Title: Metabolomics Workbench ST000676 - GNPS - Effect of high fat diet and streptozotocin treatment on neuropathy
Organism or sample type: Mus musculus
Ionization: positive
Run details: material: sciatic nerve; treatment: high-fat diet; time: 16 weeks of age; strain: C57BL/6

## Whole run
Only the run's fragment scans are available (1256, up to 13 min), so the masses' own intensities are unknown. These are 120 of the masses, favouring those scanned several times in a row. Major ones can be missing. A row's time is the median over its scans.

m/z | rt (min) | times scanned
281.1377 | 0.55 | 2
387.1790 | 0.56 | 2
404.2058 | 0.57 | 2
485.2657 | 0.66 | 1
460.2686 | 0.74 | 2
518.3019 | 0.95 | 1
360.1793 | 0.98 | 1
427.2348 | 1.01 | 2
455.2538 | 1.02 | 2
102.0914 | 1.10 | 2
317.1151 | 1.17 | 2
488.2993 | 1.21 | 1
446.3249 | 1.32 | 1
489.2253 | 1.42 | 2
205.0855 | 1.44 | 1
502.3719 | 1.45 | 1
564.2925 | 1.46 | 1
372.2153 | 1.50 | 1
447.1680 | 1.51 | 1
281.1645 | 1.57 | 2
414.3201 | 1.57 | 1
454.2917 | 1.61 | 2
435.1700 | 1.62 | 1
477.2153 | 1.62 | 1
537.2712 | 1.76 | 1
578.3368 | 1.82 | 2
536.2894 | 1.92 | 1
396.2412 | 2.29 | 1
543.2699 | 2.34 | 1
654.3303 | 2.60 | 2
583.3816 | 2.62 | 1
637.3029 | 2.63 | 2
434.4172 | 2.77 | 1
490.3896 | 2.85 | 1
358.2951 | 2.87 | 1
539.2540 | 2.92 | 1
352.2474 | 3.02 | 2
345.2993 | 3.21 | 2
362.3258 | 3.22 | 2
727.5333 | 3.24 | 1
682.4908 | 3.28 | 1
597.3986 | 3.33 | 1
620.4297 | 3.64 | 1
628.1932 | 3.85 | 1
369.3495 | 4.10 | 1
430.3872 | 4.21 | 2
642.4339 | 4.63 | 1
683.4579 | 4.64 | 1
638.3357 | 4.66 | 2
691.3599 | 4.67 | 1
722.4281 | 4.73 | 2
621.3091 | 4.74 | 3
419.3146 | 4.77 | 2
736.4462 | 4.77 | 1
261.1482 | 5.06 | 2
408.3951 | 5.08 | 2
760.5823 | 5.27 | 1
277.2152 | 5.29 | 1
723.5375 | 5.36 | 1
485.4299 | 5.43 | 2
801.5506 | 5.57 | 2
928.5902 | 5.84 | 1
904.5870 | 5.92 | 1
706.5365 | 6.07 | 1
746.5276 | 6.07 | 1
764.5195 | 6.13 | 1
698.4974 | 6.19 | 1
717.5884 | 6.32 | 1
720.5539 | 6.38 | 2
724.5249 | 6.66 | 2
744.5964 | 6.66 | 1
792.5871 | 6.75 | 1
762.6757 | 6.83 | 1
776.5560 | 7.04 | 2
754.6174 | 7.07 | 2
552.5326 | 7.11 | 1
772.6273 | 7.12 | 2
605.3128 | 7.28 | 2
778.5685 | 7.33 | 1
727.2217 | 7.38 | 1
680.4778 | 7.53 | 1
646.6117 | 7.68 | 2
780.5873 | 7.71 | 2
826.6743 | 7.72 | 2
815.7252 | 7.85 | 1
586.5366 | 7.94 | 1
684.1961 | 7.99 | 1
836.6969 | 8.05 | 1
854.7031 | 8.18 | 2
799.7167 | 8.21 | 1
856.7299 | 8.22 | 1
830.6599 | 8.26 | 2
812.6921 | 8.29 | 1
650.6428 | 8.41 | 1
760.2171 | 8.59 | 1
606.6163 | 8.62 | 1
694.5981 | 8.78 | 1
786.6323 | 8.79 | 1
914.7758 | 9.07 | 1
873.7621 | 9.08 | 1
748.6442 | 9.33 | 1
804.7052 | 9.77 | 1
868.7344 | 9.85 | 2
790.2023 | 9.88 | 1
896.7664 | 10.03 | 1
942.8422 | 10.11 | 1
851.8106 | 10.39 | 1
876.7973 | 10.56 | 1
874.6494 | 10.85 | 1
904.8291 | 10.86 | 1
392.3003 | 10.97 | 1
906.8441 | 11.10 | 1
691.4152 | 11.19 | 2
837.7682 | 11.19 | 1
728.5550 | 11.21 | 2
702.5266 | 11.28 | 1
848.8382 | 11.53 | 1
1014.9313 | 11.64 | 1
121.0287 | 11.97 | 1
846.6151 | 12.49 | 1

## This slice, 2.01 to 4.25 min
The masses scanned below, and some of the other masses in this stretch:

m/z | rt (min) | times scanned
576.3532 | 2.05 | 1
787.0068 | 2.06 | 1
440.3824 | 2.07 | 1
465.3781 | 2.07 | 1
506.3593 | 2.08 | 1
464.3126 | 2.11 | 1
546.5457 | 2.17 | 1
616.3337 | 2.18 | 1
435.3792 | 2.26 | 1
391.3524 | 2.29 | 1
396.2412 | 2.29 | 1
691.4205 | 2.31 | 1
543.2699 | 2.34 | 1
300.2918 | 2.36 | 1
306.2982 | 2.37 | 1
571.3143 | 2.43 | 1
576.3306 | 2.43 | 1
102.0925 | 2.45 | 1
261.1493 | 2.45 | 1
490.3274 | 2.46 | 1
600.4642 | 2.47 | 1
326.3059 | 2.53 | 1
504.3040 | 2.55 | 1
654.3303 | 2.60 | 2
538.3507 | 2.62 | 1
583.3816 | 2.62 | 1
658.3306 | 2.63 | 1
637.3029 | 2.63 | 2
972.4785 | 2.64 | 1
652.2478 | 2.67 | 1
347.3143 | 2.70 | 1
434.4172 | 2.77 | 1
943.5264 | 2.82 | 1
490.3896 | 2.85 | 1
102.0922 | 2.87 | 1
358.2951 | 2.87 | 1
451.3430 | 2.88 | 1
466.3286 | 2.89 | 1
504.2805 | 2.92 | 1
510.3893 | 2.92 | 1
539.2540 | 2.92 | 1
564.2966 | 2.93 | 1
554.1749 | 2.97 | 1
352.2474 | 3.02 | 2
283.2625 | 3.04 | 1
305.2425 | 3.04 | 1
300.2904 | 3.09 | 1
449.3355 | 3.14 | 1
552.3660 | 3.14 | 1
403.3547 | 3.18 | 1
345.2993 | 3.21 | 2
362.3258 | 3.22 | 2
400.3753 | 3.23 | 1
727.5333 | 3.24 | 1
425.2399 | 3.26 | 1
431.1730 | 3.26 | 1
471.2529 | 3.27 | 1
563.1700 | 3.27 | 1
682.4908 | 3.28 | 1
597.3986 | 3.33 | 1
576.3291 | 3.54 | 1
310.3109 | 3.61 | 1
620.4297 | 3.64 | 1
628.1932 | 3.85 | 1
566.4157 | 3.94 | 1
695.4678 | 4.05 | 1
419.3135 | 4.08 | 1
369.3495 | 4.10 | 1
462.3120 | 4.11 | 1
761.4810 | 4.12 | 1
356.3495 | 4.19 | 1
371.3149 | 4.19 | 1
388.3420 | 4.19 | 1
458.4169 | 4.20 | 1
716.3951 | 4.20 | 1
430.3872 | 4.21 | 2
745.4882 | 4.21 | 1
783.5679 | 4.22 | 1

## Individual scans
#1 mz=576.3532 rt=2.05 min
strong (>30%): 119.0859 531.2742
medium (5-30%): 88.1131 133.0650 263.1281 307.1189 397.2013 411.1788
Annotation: Fragments with one fitting formula: 119.0859 C9H11+, 88.1131 C5H14N+.

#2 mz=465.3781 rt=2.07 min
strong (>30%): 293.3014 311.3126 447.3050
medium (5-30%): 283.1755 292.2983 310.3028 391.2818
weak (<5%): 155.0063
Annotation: Ion formula probably C25H53O7+. Another ion of the same compound would help confirm this.

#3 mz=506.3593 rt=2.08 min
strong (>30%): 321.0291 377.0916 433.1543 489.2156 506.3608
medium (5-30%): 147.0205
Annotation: Ion formula probably C26H53NO6P+. Much of the strong signal is not assigned to this ion.

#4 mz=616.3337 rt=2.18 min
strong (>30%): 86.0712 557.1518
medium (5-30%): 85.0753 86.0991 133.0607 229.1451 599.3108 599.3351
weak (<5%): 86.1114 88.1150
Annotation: Losses from the precursor: NH3 to 599.3108. Fragments with one fitting formula: 85.0753 C4H9N2+.

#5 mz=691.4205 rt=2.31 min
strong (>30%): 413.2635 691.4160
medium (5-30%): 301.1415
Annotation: Ion formula probably C40H60NaO8+. Confidence 0.65.
Annotated peaks:
- 413.2635 C24H38NaO4+
- 691.4160 C40H60NaO8+ precursor

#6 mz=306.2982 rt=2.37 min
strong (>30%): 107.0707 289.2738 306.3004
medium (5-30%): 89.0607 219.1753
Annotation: Ion C17H40NO3+, likely [M+NH4]+ of C17H36O3; structure open. Confidence 0.95.
Possible structures for C17H36O3 [M+NH4]+ (probability):
- 2-(2-tridecoxyethoxy)ethanol, CCCCCCCCCCCCCOCCOCCO 0.44
- 2-[2-(11-methyldodecoxy)ethoxy]ethanol, CC(C)CCCCCCCCCCOCCOCCO 0.03
- not listed 0.53
Annotated peaks:
- 107.0707 C4H11O3+
- 289.2738 C17H37O3+
- 306.3004 C17H40NO3+ precursor

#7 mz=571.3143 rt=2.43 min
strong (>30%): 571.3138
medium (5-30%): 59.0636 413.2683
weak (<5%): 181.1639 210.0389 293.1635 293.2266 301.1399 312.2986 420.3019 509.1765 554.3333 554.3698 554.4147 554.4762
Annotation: Ion formula probably C28H53KO7P+. Another ion of the same compound would help confirm this.

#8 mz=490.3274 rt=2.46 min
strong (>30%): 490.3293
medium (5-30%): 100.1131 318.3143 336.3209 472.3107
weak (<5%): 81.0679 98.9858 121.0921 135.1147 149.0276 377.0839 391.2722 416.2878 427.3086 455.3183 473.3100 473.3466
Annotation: Ion formula probably C25H49NO6P+. A better scan would help confirm this.

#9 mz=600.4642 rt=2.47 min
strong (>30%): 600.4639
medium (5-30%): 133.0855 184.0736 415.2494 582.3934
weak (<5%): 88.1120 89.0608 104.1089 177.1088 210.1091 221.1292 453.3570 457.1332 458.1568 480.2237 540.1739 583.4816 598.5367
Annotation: Fragments with one fitting formula: 89.0608 C4H9O2+, 88.1120 C5H14N+.

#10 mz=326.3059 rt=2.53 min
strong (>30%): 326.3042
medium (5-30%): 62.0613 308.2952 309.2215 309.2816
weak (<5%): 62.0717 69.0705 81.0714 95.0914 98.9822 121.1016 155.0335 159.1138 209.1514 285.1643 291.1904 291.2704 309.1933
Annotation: NAE 18:1, C20H39NO2, [M+H]+; N-acylethanolamine by its class-specific fragments.
Annotated peaks:
- 69.0705 C5H9+
- 121.1016 C9H13+
- 308.2952 C20H38NO+
- 326.3042 C20H40NO2+ precursor

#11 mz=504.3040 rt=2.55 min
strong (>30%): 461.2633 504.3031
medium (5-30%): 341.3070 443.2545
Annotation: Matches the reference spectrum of LPE 18:0: C23H48NO7P, ion [M+Na]+. Belongs to lysophosphatidylethanolamine.
Annotated peaks:
- 341.3070 C21H41O3+
- 443.2545 C21H41NaO6P+
- 461.2633 C21H43NaO7P+
- 504.3031 C23H48NNaO7P+ precursor

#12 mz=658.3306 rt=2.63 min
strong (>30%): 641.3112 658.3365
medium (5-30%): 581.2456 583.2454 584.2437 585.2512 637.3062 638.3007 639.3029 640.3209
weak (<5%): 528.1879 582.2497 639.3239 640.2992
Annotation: Ranked ion formulas (unconfirmed): C40H47ClF2N3O+, score 0.50; C39H47F2N3O2P+, score 0.50.

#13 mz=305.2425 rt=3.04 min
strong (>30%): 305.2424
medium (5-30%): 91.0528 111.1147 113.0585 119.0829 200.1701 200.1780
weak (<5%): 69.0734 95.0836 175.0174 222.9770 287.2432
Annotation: Ion formula probably C18H34NaO2+. Another ion of the same compound would help confirm this. Confidence 0.82.
Annotated peaks:
- 113.0585 C6H9O2+
- 305.2424 C18H34NaO2+ precursor

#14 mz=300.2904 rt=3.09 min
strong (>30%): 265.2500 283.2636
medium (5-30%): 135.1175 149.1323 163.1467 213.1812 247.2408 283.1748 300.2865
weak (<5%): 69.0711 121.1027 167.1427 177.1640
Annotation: Ion formula C18H38NO2+; adduct and structure open. A better scan would help confirm this. Confidence 0.95.
Annotated peaks:
- 135.1175 C10H15+
- 149.1323 C11H17+
- 247.2408 C18H31+
- 283.2636 C18H35O2+
- 300.2865 C18H38NO2+ precursor

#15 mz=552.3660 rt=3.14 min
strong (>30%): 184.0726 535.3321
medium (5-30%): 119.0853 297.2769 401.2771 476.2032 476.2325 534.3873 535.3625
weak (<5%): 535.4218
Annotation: Ion formula probably C27H55NO8P+. Confidence 0.56. Likely class: Glycerophospholipids.
Annotated peaks:
- 119.0853 C9H11+
- 184.0726 C5H15NO4P+
- 297.2769 C19H37O2+

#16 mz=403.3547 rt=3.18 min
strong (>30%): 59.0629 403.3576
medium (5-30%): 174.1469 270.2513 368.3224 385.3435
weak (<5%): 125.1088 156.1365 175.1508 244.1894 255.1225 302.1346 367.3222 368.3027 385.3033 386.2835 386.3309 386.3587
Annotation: Ion formula probably C27H47O2+.

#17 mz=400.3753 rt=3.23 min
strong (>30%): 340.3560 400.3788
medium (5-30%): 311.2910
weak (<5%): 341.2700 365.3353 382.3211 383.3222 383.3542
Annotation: Ion formula probably C24H50NO3+. A better scan would help confirm this. Confidence 0.88.
Annotated peaks:
- 340.3560 C22H46NO+
- 383.3542 C24H47O3+
- 400.3788 C24H50NO3+ precursor

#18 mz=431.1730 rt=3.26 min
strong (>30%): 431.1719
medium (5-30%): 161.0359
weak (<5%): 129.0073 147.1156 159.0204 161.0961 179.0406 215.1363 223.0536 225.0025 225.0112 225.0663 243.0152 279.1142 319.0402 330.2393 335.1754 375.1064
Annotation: Ion formula probably C20H33O6P2+. Confidence 0.53.
Possible structures for C20H32O6P2 [M+H]+ (probability):
- COP1OCC2(CO1)COP(Oc1ccc(C(C)(C)C)cc1C(C)(C)C)OC2 (in silico) 0.17
- not listed 0.83
Annotated peaks:
- 147.1156 C11H15+
- 159.0204 C6H8O3P+
- 161.0359 C6H10O3P+
- 161.0961 C11H13O+
- 225.0663 C11H14O3P+
- 279.1142 C15H20O3P+
- 335.1754 C19H28O3P+
- 431.1719 C20H33O6P2+ precursor

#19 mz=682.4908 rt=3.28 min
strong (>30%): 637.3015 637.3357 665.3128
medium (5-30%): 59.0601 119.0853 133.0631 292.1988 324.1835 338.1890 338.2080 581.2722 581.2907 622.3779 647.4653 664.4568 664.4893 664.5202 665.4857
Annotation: Fragments with one fitting formula: 119.0853 C9H11+, 59.0601 C2H7N2+.

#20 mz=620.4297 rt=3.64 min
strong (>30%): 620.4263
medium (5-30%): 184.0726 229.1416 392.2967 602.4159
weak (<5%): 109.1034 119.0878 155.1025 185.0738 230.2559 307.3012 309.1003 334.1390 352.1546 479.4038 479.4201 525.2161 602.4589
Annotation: Ion formula probably C32H63NO8P+. Confidence 0.83. Likely class: Glycerophospholipids.
Annotated peaks:
- 184.0726 C5H15NO4P+
- 229.1416 C12H21O4+
- 307.3012 C21H39O+
- 334.1390 C14H25NO6P+
- 479.4201 C27H60O4P+
- 602.4159 C32H61NO7P+
- 620.4263 C32H63NO8P+ precursor

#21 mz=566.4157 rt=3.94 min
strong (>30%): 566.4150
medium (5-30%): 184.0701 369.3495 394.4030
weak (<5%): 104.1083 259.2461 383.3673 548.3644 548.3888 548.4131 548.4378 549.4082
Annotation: Tentatively the lipid LPC 21:0 (C29H60NO7P, [M+H]+). A better scan would help confirm this. Confidence 0.65.
Annotated peaks:
- 369.3495 C27H45+
- 383.3673 C28H47+
- 394.4030 C26H52NO+
- 566.4150 C29H61NO7P+ precursor

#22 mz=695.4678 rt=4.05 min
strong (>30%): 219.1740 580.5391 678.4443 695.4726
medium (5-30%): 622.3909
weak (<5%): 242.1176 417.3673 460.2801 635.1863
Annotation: Ion formula probably C40H63N4O6+. Confidence 0.67.
Annotated peaks:
- 219.1740 C15H23O+
- 242.1176 C15H16NO2+
- 417.3673 C23H49N2O4+
- 460.2801 C25H38N3O5+
- 678.4443 C40H60N3O6+
- 695.4726 C40H63N4O6+ precursor

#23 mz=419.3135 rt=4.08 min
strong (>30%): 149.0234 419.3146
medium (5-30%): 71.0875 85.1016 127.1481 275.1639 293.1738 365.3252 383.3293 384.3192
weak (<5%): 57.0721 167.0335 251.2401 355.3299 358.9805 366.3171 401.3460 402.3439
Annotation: [M+H]+ of C26H42O4; probably Diisononyl phthalate, CC(C)CCCCCCOC(=O)c1ccccc1C(=O)OCCCCCCC(C)C or a near isomer. Confidence 0.73. Likely class: Benzene and substituted derivatives.
Possible structures for C26H42O4 [M+H]+ (probability):
- Diisononyl phthalate, CC(C)CCCCCCOC(=O)c1ccccc1C(=O)OCCCCCCC(C)C 0.39
- Bis(3,5,5-trimethylhexyl) phthalate, CC(CCOC(=O)c1ccccc1C(=O)OCCC(C)CC(C)(C)C)CC(C)(C)C 0.09
- Dinonyl phthalate, CCCCCCCCCOC(=O)c1ccccc1C(=O)OCCCCCCCCC 0.05
- not listed 0.47
Annotated peaks:
- 85.1016 C6H13+
- 127.1481 C9H19+
- 149.0234 C8H5O3+
- 167.0335 C8H7O4+
- 275.1639 C17H23O3+
- 293.1738 C17H25O4+
- 419.3146 C26H43O4+ precursor

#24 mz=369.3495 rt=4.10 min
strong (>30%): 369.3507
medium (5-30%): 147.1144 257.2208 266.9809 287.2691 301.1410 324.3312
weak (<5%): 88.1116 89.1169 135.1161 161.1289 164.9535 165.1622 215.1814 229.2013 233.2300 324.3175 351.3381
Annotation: Ion formula probably C27H45+. A better scan would help confirm this.

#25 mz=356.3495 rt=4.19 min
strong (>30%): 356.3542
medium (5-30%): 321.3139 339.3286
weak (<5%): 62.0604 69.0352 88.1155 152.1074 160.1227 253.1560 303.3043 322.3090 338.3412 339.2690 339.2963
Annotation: Ion C22H46NO2+, likely [M+H]+ of C22H45NO2; structure open.

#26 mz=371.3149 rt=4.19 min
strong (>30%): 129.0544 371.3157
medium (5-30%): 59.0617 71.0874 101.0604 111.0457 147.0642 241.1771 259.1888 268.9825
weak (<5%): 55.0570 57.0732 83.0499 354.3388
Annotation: Ion formula C22H43O4+; adduct and structure open. A better scan would help confirm this. Confidence 0.97.
Annotated peaks:
- 83.0499 C5H7O+
- 101.0604 C5H9O2+
- 129.0544 C6H9O3+
- 147.0642 C6H11O4+
- 259.1888 C14H27O4+
- 371.3157 C22H43O4+ precursor

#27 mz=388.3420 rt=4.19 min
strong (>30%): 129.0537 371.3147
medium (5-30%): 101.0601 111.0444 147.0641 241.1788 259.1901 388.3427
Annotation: [M+NH4]+ of C22H42O4, probably Di(2-ethylhexyl) adipate, CCCCC(CC)COC(=O)CCCCC(=O)OCC(CC)CCCC. Confidence 0.85. Likely class: Fatty Acyls.
Possible structures for C22H42O4 [M+NH4]+ (probability):
- Di(2-ethylhexyl) adipate, CCCCC(CC)COC(=O)CCCCC(=O)OCC(CC)CCCC 0.85
- Dioctyl adipate, CCCCCCCCOC(=O)CCCCC(=O)OCCCCCCCC 0.07
- not listed 0.08
Annotated peaks:
- 101.0601 C5H9O2+
- 111.0444 C6H7O2+
- 129.0537 C6H9O3+
- 147.0641 C6H11O4+
- 259.1901 C14H27O4+
- 371.3147 C22H43O4+
- 388.3427 C22H46NO4+ precursor

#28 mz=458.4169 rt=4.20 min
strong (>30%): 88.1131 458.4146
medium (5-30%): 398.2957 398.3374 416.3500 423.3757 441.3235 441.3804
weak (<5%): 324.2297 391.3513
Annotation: Fragments with one fitting formula: 88.1131 C5H14N+. Ranked ion formulas (unconfirmed): C27H56NO4+, score 0.29.

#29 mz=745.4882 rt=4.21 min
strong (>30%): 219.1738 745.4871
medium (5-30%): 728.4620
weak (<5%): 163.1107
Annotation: [M+NH4]+ of C44H61N3O6; best candidate, uncertain: CC(C)(C)c1cc(Cn2c(=O)n(Cc3cc(C(C)(C)C)c(O)c(C(C)(C)C)c3)c(=O)n(Cc3cc(C(C)(C)C)c(O)c(C(C)(C)C)c3)c2=O)ccc1O. Confidence 0.67. Likely class: Benzene and substituted derivatives.
Possible structures for C44H61N3O6 [M+NH4]+ (probability):
- CC(C)(C)c1cc(Cn2c(=O)n(Cc3cc(C(C)(C)C)c(O)c(C(C)(C)C)c3)c(=O)n(Cc3cc(C(C)(C)C)c(O)c(C(C)(C)C)c3)c2=O)ccc1O 0.67
- not listed 0.33
Annotated peaks:
- 163.1107 C11H15O+
- 219.1738 C15H23O+
- 728.4620 C44H62N3O6+
- 745.4871 C44H65N4O6+ precursor

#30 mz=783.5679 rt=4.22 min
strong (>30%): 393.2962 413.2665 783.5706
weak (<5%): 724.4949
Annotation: Ion C46H80NaO8+, likely [M+Na]+ of C46H80O8; structure open. Confidence 0.83.
Annotated peaks:
- 393.2962 C22H42NaO4+
- 783.5706 C46H80NaO8+ precursor

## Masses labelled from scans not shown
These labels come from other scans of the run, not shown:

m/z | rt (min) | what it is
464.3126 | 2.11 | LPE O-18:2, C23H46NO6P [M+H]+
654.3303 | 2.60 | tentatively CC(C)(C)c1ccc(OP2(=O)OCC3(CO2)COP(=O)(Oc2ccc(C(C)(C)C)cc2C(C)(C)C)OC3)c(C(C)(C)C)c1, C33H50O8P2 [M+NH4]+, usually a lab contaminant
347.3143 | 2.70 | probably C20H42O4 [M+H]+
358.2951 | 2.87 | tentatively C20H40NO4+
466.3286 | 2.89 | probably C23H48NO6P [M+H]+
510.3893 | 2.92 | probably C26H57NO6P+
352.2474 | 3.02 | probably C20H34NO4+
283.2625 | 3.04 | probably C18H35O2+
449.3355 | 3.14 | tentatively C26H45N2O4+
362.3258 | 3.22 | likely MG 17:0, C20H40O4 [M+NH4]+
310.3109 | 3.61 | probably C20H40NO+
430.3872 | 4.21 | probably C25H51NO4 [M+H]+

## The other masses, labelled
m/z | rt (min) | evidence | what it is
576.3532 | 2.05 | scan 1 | unknown
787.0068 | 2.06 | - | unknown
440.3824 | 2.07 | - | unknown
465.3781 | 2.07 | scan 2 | tentatively C25H53O7+
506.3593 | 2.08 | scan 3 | tentatively C26H53NO6P+ (the spectrum may be mixed)
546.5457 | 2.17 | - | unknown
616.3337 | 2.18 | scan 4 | unknown
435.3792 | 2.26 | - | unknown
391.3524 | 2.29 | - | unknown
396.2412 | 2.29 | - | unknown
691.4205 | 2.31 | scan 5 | tentatively C40H60NaO8+
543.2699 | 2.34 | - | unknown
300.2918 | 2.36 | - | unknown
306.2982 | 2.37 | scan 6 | probably C17H36O3 [M+NH4]+
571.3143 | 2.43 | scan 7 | tentatively C28H53KO7P+
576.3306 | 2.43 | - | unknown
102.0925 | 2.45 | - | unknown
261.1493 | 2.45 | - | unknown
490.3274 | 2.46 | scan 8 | tentatively C25H49NO6P+
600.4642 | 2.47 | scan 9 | unknown
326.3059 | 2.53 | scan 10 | NAE 18:1, C20H39NO2 [M+H]+
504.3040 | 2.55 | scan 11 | putatively LPE 18:0, C23H48NO7P [M+Na]+
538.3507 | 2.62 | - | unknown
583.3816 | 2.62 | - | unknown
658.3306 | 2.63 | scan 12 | unknown
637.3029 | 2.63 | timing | probably [M+H]+ of the molecule that gives 654.3303 (C33H50O8P2), usually a lab contaminant
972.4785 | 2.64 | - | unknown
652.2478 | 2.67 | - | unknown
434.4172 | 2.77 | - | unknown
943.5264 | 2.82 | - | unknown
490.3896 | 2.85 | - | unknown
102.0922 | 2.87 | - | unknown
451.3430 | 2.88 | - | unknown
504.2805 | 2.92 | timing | probably [M+K]+ of the molecule that gives 466.3286 (C23H48NO6P)
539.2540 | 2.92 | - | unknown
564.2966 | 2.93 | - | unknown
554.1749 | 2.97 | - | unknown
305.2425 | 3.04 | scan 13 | tentatively C18H34NaO2+
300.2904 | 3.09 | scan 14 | probably C18H38NO2+
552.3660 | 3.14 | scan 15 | tentatively C27H55NO8P+
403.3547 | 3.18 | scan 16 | tentatively C27H47O2+
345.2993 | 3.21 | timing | probably [M+H]+ of the molecule that gives 362.3258 (likely MG 17:0)
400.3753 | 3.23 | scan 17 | tentatively C24H50NO3+
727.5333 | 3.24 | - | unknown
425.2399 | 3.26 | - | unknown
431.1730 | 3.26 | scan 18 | tentatively C20H33O6P2+
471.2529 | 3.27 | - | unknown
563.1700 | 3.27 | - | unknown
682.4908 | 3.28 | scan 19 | unknown
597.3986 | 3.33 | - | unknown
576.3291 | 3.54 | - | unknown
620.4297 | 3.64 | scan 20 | tentatively C32H63NO8P+
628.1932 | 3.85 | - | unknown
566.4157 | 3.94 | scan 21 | tentatively LPC 21:0, C29H60NO7P [M+H]+
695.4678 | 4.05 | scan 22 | tentatively C40H63N4O6+
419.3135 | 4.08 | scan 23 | likely Diisononyl phthalate or an isomer, C26H42O4 [M+H]+, usually a lab contaminant
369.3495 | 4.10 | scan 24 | tentatively C27H45+
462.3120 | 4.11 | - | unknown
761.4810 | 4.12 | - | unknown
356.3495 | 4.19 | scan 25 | probably C22H45NO2 [M+H]+
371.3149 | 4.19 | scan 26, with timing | probably [M+H]+ of the molecule that gives 388.3420 (likely Di(2-ethylhexyl) adipate), usually a lab contaminant
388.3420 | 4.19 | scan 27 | likely Di(2-ethylhexyl) adipate, C22H42O4 [M+NH4]+, usually a lab contaminant
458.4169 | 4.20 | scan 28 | unknown
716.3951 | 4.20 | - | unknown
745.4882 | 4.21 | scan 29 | tentatively CC(C)(C)c1cc(Cn2c(=O)n(Cc3cc(C(C)(C)C)c(O)c(C(C)(C)C)c3)c(=O)n(Cc3cc(C(C)(C)C)c(O)c(C(C)(C)C)c3)c2=O)ccc1O, C44H61N3O6 [M+NH4]+, usually a lab contaminant
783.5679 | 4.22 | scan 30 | probably C46H80O8 [M+Na]+

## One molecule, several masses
- At 2.60 min, 2 masses probably come from one molecule, tentatively CC(C)(C)c1ccc(OP2(=O)OCC3(CO2)COP(=O)(Oc2ccc(C(C)(C)C)cc2C(C)(C)C)OC3)c(C(C)(C)C)c1 (C33H50O8P2), usually a lab contaminant: 654.3303 [M+NH4]+ and 637.3029 [M+H]+.
- At 2.89 min, 2 masses probably come from one molecule, C23H48NO6P: 466.3286 [M+H]+ and 504.2805 [M+K]+.
- At 3.22 min, 2 masses probably come from one molecule, likely MG 17:0 (C20H40O4): 362.3258 [M+NH4]+ and 345.2993 [M+H]+.
- At 4.19 min, 2 masses probably come from one molecule, likely Di(2-ethylhexyl) adipate (C22H42O4), usually a lab contaminant: 388.3420 [M+NH4]+ and 371.3149 [M+H]+.